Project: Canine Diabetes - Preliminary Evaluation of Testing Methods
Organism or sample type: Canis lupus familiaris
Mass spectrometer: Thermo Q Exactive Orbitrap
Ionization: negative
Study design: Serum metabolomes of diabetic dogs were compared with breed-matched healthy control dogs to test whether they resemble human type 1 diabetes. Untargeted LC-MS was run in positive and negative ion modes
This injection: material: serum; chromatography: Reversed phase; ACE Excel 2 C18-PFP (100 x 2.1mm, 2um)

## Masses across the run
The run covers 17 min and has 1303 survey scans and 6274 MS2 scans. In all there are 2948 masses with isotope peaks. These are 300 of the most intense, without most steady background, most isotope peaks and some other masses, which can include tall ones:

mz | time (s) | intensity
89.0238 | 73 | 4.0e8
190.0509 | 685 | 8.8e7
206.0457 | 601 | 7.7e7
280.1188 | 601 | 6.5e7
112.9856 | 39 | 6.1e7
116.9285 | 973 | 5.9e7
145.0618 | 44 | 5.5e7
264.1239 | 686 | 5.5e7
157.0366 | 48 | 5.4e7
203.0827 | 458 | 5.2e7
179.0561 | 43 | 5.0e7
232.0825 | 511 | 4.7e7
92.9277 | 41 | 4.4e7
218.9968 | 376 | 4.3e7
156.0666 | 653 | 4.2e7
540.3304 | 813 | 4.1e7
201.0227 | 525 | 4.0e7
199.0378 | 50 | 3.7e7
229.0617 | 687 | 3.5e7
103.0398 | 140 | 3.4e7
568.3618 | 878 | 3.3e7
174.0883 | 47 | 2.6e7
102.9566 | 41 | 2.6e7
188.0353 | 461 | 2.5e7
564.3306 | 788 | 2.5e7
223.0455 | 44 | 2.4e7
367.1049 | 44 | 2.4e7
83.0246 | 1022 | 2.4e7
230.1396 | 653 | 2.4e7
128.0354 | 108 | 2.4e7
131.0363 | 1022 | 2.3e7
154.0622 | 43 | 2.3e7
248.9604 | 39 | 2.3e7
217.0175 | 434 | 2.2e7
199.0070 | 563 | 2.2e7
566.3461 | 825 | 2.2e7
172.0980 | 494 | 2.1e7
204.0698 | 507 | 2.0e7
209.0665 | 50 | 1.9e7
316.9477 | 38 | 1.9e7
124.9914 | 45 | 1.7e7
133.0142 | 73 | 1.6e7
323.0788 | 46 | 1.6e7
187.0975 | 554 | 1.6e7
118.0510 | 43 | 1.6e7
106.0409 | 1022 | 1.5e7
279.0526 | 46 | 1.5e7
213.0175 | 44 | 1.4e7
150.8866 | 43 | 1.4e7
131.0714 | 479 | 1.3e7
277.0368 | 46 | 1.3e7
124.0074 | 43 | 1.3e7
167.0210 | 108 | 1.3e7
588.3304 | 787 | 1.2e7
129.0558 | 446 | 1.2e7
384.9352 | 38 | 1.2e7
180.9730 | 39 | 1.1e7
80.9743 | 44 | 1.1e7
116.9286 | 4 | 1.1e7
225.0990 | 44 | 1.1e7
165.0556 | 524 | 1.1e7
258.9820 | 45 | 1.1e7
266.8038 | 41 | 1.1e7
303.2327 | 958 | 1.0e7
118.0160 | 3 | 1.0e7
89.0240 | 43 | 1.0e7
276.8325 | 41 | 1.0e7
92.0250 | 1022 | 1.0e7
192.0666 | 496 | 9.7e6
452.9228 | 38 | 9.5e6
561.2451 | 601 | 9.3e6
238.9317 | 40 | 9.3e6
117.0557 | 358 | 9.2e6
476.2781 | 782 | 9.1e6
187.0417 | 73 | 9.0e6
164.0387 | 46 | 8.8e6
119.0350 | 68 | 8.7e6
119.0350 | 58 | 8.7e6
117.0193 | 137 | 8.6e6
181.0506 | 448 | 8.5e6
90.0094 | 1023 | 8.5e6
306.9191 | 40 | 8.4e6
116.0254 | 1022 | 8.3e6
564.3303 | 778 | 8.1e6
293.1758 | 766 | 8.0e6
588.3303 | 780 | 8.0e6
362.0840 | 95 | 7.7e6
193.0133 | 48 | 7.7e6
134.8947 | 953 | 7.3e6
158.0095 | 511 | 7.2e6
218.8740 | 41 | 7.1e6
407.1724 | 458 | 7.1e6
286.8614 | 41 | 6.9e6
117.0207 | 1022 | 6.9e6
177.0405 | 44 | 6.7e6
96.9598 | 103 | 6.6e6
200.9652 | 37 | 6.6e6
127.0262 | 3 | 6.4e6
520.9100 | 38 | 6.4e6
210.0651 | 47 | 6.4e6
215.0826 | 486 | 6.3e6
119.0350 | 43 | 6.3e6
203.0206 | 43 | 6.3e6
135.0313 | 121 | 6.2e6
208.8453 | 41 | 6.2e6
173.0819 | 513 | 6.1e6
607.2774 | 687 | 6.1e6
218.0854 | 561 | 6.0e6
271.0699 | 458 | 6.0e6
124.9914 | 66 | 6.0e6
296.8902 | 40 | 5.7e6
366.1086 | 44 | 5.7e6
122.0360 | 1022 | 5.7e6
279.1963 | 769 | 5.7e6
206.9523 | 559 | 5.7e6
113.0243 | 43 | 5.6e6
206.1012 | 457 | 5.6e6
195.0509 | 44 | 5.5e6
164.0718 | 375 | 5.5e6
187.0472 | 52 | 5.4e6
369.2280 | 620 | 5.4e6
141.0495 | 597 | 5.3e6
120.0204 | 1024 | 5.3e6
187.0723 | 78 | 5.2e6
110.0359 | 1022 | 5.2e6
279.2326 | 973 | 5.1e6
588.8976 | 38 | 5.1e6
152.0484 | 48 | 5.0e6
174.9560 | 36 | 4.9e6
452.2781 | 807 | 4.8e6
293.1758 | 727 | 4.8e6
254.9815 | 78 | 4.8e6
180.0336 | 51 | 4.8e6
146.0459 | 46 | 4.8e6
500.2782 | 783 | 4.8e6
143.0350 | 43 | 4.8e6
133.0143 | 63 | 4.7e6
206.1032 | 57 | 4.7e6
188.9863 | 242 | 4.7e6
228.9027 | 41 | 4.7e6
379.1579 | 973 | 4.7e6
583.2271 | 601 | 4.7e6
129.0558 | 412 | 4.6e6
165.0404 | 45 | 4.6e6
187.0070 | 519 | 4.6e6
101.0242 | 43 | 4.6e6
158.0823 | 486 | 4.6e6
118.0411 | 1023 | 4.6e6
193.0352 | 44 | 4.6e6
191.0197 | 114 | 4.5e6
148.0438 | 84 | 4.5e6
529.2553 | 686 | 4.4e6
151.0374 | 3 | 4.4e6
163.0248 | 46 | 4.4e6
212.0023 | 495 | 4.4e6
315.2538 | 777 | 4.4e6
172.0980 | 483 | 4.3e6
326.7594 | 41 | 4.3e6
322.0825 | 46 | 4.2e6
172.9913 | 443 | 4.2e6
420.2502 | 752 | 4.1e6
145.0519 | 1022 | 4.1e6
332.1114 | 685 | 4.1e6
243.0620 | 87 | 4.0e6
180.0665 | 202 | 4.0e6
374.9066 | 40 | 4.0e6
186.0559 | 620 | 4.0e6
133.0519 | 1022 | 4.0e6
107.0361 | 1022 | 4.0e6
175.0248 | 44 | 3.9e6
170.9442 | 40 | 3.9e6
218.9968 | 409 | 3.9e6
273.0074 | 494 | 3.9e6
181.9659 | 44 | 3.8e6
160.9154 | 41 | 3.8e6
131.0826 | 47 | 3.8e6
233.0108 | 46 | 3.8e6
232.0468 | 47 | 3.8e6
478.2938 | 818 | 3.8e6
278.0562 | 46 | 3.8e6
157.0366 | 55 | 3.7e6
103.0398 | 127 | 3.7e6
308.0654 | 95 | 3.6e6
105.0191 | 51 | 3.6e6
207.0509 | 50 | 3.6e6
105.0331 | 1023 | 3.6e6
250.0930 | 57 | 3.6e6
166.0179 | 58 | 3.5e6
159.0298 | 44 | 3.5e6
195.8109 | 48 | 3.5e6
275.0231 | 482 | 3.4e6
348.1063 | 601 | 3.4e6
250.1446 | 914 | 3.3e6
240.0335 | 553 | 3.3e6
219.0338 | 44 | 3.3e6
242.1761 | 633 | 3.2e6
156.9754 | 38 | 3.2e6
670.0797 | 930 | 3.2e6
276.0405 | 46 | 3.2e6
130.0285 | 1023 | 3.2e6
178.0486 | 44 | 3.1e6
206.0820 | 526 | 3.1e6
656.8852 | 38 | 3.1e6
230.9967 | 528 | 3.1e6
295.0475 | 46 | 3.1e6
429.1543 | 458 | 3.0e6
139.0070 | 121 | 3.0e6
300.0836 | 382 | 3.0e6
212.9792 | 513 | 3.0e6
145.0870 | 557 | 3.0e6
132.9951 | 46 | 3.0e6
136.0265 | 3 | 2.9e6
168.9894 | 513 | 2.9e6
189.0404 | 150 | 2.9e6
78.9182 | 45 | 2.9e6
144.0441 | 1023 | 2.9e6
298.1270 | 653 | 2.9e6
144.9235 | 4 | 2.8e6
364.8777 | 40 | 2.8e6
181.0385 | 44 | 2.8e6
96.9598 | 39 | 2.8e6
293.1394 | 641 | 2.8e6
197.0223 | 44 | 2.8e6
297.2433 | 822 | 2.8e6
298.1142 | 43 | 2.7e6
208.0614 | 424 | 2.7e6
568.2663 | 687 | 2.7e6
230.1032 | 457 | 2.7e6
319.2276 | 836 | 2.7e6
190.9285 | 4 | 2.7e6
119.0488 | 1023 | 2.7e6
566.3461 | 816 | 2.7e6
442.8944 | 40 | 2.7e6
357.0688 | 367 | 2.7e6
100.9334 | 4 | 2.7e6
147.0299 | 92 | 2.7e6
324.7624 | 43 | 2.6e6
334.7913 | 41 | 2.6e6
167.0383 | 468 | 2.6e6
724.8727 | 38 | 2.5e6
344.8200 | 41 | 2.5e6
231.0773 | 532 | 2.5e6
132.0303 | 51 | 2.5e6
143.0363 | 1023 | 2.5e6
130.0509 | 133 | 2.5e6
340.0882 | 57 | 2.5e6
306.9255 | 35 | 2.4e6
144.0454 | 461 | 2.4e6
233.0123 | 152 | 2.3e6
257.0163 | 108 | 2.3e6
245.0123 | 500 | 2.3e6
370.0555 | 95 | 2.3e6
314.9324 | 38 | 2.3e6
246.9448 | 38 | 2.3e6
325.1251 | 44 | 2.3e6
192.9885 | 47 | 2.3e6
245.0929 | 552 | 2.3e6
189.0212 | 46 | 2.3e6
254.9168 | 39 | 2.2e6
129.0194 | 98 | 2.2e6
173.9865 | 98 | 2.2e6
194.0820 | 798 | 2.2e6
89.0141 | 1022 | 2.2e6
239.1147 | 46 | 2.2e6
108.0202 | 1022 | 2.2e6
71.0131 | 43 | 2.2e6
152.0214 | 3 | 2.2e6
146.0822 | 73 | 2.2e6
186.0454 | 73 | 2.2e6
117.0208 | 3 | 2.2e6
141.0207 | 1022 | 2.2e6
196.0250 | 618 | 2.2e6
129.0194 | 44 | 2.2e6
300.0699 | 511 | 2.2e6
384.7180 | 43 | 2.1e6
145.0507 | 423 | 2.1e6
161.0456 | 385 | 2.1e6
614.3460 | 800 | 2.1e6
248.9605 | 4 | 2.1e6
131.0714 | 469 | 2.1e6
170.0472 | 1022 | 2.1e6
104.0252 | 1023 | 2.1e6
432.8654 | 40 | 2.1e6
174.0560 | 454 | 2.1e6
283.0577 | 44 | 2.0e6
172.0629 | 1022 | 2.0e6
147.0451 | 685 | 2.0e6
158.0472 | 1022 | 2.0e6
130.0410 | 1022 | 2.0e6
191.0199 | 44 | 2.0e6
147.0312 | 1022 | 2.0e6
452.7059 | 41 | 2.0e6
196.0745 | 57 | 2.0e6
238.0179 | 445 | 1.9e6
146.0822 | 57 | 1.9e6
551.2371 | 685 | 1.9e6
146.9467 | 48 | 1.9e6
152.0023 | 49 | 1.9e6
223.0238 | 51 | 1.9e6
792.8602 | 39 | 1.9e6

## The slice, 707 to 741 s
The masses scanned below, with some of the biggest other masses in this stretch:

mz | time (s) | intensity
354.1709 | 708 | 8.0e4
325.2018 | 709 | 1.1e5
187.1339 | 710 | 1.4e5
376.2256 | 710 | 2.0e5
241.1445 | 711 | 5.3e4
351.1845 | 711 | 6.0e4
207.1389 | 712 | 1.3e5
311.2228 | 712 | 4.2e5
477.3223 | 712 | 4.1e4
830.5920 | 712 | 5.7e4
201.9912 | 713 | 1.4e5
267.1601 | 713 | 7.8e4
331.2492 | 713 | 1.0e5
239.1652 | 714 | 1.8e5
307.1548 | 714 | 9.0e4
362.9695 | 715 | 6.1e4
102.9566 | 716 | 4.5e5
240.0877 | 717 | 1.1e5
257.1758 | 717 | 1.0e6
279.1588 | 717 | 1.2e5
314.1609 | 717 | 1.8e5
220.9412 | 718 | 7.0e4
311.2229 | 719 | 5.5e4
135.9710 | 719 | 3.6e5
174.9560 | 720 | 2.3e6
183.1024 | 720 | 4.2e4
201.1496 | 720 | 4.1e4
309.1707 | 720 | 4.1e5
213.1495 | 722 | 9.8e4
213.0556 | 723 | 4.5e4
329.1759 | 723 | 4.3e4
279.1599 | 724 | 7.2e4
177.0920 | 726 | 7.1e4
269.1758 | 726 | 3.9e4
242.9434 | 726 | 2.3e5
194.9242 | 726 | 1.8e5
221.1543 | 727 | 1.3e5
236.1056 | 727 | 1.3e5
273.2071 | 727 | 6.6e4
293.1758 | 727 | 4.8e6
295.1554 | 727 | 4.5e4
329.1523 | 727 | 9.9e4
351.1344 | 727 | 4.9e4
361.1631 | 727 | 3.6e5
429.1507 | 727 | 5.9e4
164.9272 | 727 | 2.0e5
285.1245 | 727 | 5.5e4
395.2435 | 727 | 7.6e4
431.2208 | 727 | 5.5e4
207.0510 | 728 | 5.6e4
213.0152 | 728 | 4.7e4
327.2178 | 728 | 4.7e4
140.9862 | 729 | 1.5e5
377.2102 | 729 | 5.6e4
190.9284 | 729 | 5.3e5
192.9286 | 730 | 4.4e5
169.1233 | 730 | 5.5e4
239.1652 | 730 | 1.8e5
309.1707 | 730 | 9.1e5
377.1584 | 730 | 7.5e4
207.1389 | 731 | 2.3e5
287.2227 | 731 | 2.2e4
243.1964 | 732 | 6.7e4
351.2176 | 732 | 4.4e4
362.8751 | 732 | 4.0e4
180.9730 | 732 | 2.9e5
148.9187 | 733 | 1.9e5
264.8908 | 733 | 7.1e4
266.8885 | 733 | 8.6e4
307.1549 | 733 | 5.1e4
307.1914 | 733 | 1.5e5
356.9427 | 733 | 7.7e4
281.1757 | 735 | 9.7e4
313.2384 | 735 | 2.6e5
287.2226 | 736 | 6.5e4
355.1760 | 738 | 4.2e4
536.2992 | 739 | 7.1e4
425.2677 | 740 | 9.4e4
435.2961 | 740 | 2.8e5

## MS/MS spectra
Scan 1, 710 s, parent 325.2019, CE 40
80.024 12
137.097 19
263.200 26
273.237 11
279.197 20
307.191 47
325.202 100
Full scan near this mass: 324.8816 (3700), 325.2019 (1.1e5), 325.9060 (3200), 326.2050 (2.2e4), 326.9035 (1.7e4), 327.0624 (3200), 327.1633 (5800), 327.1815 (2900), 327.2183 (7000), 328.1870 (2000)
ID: Ion formula C18H29O5-; adduct and structure open.
Assigned peaks:
325.202: precursor
307.191: C18H27O4-
279.197: C17H27O3-
137.097: C9H13O-

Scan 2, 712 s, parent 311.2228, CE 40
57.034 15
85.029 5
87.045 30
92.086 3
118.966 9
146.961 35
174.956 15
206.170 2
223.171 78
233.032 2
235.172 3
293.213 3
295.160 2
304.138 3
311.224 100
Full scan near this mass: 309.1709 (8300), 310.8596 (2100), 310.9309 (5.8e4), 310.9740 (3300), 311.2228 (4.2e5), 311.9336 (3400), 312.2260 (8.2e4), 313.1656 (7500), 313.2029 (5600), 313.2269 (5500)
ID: Ion formula C18H31O4-; adduct and structure open. Likely class: Fatty Acyls.
Assigned peaks:
311.224: precursor
293.213: C18H29O3-
223.171: C14H23O2-
87.045: C4H7O2-
85.029: C4H5O2-
57.034: C3H5O-

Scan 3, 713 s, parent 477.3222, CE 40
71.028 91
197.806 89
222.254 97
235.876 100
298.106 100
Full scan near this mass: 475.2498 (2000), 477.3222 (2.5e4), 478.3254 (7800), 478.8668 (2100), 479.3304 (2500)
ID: Best ion formula, uncertain: C28H45O6-. Some main peaks are unassigned, so the spectrum may be mixed.

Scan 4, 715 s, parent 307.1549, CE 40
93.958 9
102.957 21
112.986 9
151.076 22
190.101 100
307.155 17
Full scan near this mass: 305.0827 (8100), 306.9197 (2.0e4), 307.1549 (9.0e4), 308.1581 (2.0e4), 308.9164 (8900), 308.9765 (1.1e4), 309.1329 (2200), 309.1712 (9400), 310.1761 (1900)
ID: Best ion formula, uncertain: C17H23O5-.
Assigned peaks:
307.155: precursor
190.101: C12H14O2-•
151.076: C9H11O2-
Chance of each structure for C17H24O5 [M-H]-:
0.37 COCCCOc1cc(C=C(C(=O)O)C(C)C)ccc1OC
0.63 something else

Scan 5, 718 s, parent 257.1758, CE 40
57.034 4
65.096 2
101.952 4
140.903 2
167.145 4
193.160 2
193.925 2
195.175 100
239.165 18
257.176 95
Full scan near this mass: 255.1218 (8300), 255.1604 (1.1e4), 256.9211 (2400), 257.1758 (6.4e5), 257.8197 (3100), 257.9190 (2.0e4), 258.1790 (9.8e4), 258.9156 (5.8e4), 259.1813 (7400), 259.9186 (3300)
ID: Probably FA 14:1;O2, C14H26O4, as [M-H]-.
Assigned peaks:
257.176: precursor
239.165: C14H23O3-
195.175: C13H23O-
167.145: C11H19O-

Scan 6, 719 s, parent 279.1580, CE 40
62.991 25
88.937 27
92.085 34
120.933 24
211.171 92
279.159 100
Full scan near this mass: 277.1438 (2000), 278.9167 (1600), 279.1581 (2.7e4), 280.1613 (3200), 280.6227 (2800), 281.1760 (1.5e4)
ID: Appears at about the same time as scan 5, and the two masses fit one molecule, C14H26O4, as [M-H]- there and [M+Na-2H]- here. So this ion is probably C14H24NaO4-.

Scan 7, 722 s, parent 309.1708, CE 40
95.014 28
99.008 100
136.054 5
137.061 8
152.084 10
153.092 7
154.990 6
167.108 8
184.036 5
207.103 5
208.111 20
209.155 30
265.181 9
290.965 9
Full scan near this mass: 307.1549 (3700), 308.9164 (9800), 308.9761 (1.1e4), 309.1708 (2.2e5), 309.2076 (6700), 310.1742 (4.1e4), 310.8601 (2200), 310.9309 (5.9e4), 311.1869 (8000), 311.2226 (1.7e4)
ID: Ion formula C17H25O5-; adduct and structure open.
Assigned peaks:
265.181: C16H25O3-
209.155: C13H21O2-
208.111: C12H16O3-•
207.103: C12H15O3-
167.108: C10H15O2-
153.092: C9H13O2-
152.084: C9H12O2-•
137.061: C8H9O2-
99.008: C4H3O3-
95.014: C5H3O2-

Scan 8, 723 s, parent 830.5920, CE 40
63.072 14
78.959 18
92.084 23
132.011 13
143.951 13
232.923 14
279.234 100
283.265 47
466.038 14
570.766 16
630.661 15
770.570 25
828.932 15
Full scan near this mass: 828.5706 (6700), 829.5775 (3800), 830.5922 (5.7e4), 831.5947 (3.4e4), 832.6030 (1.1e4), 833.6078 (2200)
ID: Lipid: PC 18:0_18:2 (C44H84NO8P, [M+HCOO]-). Chain lengths come from the fragments; sn-positions and double-bond positions are open.
Assigned peaks:
770.570: C43H81NO8P-
283.265: C18H35O2-
78.959: O3P-

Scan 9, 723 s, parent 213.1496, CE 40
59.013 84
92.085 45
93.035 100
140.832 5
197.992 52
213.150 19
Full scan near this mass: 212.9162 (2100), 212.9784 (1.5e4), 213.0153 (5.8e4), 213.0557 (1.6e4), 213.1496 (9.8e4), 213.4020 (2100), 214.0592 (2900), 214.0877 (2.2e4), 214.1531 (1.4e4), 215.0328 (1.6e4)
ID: Ion formula C12H21O3-; adduct and structure open.
Assigned peaks:
213.150: precursor
93.035: C6H5O-
59.013: C2H3O2-

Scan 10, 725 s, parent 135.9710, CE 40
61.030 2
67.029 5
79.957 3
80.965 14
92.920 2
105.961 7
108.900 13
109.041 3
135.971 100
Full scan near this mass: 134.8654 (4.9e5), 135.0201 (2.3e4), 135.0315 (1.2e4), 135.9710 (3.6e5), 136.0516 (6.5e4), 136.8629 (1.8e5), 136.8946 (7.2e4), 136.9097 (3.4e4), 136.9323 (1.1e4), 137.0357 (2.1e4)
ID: Likely formula C2H3NO4S ([M-H]-, ion C2H2NO4S-).

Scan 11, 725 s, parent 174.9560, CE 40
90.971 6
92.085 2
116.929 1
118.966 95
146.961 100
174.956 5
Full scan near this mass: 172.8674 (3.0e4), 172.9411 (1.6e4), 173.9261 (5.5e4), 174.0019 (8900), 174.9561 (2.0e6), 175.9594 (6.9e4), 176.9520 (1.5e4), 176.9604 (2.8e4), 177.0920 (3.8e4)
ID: Probably not a sample metabolite as such: calcium adduct ion, CaC3H3O6-.

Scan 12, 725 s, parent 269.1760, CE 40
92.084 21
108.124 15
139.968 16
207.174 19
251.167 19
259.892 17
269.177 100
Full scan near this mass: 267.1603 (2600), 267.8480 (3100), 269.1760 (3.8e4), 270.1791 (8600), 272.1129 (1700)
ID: Best ion formula, uncertain: C15H25O4-.

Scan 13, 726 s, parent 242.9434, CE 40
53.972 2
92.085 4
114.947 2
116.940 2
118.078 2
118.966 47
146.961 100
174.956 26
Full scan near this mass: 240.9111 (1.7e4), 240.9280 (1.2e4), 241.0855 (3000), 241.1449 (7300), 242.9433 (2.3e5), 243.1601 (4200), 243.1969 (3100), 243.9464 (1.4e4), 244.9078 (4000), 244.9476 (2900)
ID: Reads as inorganic or metal-containing ion.

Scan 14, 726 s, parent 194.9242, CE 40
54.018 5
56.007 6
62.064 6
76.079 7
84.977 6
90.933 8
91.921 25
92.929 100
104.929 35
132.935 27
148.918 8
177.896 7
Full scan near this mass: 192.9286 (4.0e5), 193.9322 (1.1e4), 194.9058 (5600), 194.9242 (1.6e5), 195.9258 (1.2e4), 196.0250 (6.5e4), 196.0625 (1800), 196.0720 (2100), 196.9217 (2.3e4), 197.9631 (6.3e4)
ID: Reads as inorganic or metal-containing ion.

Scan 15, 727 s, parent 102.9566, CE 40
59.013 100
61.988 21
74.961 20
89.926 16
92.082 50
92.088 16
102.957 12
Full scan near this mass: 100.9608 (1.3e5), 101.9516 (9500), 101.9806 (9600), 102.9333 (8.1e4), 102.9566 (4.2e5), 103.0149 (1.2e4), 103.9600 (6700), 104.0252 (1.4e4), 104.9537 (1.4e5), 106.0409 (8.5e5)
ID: Reads as inorganic or metal-containing ion. A better scan would help confirm this.

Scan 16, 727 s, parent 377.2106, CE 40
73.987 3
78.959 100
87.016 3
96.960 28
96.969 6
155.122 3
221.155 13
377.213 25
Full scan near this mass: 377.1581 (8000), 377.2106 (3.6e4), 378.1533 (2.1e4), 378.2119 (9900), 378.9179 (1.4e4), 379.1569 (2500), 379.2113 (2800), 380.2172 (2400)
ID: Formula candidates: C18H34O6P-, score 0.14.

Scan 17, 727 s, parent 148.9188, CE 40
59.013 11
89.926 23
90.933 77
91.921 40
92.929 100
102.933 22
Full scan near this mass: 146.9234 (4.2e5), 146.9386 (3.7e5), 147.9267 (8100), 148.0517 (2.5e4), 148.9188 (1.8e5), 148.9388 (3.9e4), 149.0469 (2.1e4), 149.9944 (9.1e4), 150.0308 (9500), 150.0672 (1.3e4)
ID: Reads as inorganic or metal-containing ion.

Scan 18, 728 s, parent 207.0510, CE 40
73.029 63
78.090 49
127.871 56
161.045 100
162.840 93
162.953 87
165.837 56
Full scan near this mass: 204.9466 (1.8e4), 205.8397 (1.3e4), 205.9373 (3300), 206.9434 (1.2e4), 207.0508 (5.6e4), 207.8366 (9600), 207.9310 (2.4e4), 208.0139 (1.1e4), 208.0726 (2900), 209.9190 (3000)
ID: Ion formula C7H11O7-; adduct and structure open. Some main peaks are unassigned, so the spectrum may be mixed.

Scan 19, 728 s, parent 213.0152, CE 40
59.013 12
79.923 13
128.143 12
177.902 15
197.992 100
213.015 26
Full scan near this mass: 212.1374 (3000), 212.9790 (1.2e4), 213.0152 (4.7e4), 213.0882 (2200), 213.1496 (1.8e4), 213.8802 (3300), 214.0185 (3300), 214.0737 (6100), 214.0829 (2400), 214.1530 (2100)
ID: Likely formula C7H6N2O6 ([M-H]-, ion C7H5N2O6-).
Chance of each structure for C7H6N2O6 [M-H]-:
0.13 2-Methoxy-4,6-dinitrophenol, COc1cc([N+](=O)[O-])cc([N+](=O)[O-])c1O
0.06 3,5-dinitroguaiacol, COc1c(O)cc([N+](=O)[O-])cc1[N+](=O)[O-]
0.05 4-methoxy-2,6-dinitrophenol, COc1cc([N+](=O)[O-])c(O)c([N+](=O)[O-])c1
0.03 2-methoxy-3,4-dinitrophenol, COc1c(O)ccc([N+](=O)[O-])c1[N+](=O)[O-]
0.73 something else

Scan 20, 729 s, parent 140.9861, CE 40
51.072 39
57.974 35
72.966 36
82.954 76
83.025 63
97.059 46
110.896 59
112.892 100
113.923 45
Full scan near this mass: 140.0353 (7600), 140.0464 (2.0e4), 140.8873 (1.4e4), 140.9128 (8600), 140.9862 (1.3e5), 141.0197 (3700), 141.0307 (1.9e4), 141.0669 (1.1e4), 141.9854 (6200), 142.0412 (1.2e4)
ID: Reads as inorganic or metal-containing ion. A better scan would help confirm this.

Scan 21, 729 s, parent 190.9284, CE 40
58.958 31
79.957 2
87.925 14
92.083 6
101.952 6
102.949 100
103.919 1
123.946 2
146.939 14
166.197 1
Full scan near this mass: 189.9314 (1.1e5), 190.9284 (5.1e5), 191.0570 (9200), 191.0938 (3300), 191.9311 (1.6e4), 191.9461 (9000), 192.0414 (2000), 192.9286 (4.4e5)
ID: Reads as inorganic or metal-containing ion.

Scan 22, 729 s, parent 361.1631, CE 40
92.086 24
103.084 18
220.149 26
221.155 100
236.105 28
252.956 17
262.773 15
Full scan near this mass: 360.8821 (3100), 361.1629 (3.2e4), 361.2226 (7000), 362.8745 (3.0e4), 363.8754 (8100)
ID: Tentatively CC(C)(C)C1=CC(O)(CCC(=O)O)C=C(C(C)(C)C)C1=O (C17H26O4, [M-H+HCOONa]-). Another ion of the same compound would help confirm this.
Assigned peaks:
236.105: C13H16O4-•
221.155: C14H21O2-

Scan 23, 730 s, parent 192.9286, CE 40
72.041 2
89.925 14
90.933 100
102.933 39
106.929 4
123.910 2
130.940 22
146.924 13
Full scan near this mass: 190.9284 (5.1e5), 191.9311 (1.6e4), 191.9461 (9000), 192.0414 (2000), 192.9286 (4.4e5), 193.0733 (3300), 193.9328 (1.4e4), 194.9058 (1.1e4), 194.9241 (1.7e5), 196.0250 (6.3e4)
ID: Reads as inorganic or metal-containing ion.

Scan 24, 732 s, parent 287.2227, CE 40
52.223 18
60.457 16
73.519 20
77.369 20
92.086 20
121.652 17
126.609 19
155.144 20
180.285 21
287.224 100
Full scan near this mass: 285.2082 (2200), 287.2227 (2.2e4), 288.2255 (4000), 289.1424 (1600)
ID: Best ion formula, uncertain: C16H31O4-. A better scan would help confirm this. Some main peaks are unassigned, so the spectrum may be mixed.

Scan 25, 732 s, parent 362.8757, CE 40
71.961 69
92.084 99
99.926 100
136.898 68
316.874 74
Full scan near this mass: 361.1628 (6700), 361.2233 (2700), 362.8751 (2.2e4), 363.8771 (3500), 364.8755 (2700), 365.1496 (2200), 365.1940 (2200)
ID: Reads as inorganic or metal-containing ion.

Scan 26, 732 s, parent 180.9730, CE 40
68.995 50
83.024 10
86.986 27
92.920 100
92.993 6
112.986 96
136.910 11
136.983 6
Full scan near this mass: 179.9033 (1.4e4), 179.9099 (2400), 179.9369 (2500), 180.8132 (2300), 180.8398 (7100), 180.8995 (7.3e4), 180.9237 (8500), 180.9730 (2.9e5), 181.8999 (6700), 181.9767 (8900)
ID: Ion formula C3HF3NaO4-; adduct and structure open. Likely class: Carboxylic acids and derivatives. Another ion of the same compound would help confirm this.
Assigned peaks:
136.983: C2HF3NaO2-
112.986: C2F3O2-
86.986: CHFNaO2-
68.995: CF3-

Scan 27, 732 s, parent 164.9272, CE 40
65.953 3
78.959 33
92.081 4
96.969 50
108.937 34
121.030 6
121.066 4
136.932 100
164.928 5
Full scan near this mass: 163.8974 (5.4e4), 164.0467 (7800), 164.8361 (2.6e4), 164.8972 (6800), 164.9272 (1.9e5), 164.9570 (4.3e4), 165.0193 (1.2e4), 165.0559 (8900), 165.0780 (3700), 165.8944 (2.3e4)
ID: Reads as inorganic or metal-containing ion.

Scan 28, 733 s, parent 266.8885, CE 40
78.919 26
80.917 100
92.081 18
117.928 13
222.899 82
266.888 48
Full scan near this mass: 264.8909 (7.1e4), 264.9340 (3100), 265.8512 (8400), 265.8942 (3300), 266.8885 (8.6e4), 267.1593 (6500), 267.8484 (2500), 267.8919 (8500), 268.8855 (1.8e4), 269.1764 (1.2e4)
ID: Reads as inorganic or metal-containing ion.

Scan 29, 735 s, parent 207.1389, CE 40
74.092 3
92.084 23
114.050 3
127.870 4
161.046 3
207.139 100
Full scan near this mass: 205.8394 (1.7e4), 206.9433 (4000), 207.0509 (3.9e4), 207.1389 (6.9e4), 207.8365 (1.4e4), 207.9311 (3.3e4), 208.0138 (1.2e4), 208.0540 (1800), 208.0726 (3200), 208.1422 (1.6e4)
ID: Best ion formula, uncertain: C13H19O2-. The spectrum may be mixed.

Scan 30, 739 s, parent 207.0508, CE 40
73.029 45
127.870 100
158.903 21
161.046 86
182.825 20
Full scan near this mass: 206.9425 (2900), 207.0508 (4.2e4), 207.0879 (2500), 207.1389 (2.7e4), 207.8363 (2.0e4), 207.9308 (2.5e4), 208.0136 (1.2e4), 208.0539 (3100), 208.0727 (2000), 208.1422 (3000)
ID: Ion formula C7H11O7-; adduct and structure open. The spectrum may be mixed.

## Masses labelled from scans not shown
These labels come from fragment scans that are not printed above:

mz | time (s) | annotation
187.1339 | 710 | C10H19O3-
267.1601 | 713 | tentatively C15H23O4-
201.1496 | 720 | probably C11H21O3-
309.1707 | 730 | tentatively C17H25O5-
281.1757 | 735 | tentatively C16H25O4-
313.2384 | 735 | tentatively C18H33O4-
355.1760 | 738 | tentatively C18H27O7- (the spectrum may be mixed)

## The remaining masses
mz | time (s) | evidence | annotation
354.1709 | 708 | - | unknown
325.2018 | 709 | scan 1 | C18H29O5-
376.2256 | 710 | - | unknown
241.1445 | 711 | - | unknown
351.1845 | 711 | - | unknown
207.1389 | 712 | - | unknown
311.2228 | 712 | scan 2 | C18H31O4-
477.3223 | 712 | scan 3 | tentatively C28H45O6- (the spectrum may be mixed)
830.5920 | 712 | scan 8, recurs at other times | PC 18:0_18:2, C44H84NO8P [M+HCOO]- (perhaps background, or a peak's tail)
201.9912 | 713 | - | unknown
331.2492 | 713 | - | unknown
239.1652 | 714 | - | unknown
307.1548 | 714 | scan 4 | tentatively C17H23O5-
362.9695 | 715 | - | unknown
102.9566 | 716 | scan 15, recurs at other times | probably an inorganic or metal-containing ion (perhaps background, or a peak's tail)
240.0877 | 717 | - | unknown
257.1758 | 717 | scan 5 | likely FA 14:1;O2, C14H26O4 [M-H]-
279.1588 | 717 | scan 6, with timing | probably [M+Na-2H]- of the molecule that gives 257.1758 (likely FA 14:1;O2)
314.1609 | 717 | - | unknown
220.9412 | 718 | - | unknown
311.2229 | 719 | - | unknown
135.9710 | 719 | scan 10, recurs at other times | probably C2H3NO4S [M-H]- (perhaps background, or a peak's tail)
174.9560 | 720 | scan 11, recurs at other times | probably a calcium adduct ion (perhaps background, or a peak's tail)
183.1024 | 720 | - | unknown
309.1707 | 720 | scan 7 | C17H25O5-
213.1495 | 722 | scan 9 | C12H21O3-
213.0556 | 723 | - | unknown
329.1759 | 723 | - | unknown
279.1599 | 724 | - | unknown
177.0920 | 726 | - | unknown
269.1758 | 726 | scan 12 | tentatively C15H25O4-
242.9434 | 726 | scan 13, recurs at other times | probably an inorganic or metal-containing ion (perhaps background, or a peak's tail)
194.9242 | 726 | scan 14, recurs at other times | probably an inorganic or metal-containing ion (perhaps background, or a peak's tail)
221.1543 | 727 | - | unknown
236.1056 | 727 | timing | probably an in-source fragment of the molecule that gives 361.1631 (tentatively CC(C)(C)C1=CC(O)(CCC(=O)O)C=C(C(C)(C)C)C1=O), usually a lab contaminant
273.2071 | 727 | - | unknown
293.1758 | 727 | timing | probably [M-H]- of the molecule that gives 361.1631 (tentatively CC(C)(C)C1=CC(O)(CCC(=O)O)C=C(C(C)(C)C)C1=O), usually a lab contaminant
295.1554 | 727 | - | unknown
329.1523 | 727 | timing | probably [M+Cl]- of the molecule that gives 361.1631 (tentatively CC(C)(C)C1=CC(O)(CCC(=O)O)C=C(C(C)(C)C)C1=O), usually a lab contaminant
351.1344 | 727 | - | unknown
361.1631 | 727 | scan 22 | tentatively CC(C)(C)C1=CC(O)(CCC(=O)O)C=C(C(C)(C)C)C1=O, C17H26O4 [M-H+HCOONa]-, usually a lab contaminant
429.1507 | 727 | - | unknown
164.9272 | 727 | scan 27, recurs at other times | probably an inorganic or metal-containing ion (perhaps background, or a peak's tail)
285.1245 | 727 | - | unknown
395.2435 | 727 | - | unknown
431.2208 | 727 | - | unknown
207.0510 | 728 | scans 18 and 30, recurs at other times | probably C7H11O7- (the spectrum may be mixed) (perhaps background, or a peak's tail)
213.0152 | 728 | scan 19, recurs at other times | probably C7H6N2O6 [M-H]- (perhaps background, or a peak's tail)
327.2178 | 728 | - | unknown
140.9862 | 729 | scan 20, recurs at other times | probably an inorganic or metal-containing ion (perhaps background, or a peak's tail)
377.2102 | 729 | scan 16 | unknown
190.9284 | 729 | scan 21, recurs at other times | probably an inorganic or metal-containing ion (perhaps background, or a peak's tail)
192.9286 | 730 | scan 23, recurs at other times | probably an inorganic or metal-containing ion (perhaps background, or a peak's tail)
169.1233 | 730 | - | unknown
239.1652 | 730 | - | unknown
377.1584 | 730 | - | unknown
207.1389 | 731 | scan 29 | tentatively C13H19O2- (the spectrum may be mixed)
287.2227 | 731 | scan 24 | tentatively C16H31O4- (the spectrum may be mixed)
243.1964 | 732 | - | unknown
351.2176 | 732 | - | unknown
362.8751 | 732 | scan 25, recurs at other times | probably an inorganic or metal-containing ion (perhaps background, or a peak's tail)
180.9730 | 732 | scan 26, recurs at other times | probably C3HF3NaO4- (perhaps background, or a peak's tail)
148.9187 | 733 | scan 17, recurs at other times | probably an inorganic or metal-containing ion (perhaps background, or a peak's tail)
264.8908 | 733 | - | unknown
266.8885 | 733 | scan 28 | probably an inorganic or metal-containing ion
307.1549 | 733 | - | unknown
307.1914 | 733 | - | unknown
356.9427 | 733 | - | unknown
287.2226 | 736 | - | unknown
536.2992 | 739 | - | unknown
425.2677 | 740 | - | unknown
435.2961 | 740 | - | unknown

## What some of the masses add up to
- At 717 s, 2 masses probably come from one molecule, likely FA 14:1;O2 (C14H26O4): 257.1758 [M-H]- and 279.1588 [M+Na-2H]-.
- At 727 s, 4 masses probably come from one molecule, tentatively CC(C)(C)C1=CC(O)(CCC(=O)O)C=C(C(C)(C)C)C1=O (C17H26O4), usually a lab contaminant: 361.1631 [M-H+HCOONa]-, 293.1758 [M-H]-, 329.1523 [M+Cl]- and 236.1056 fragment.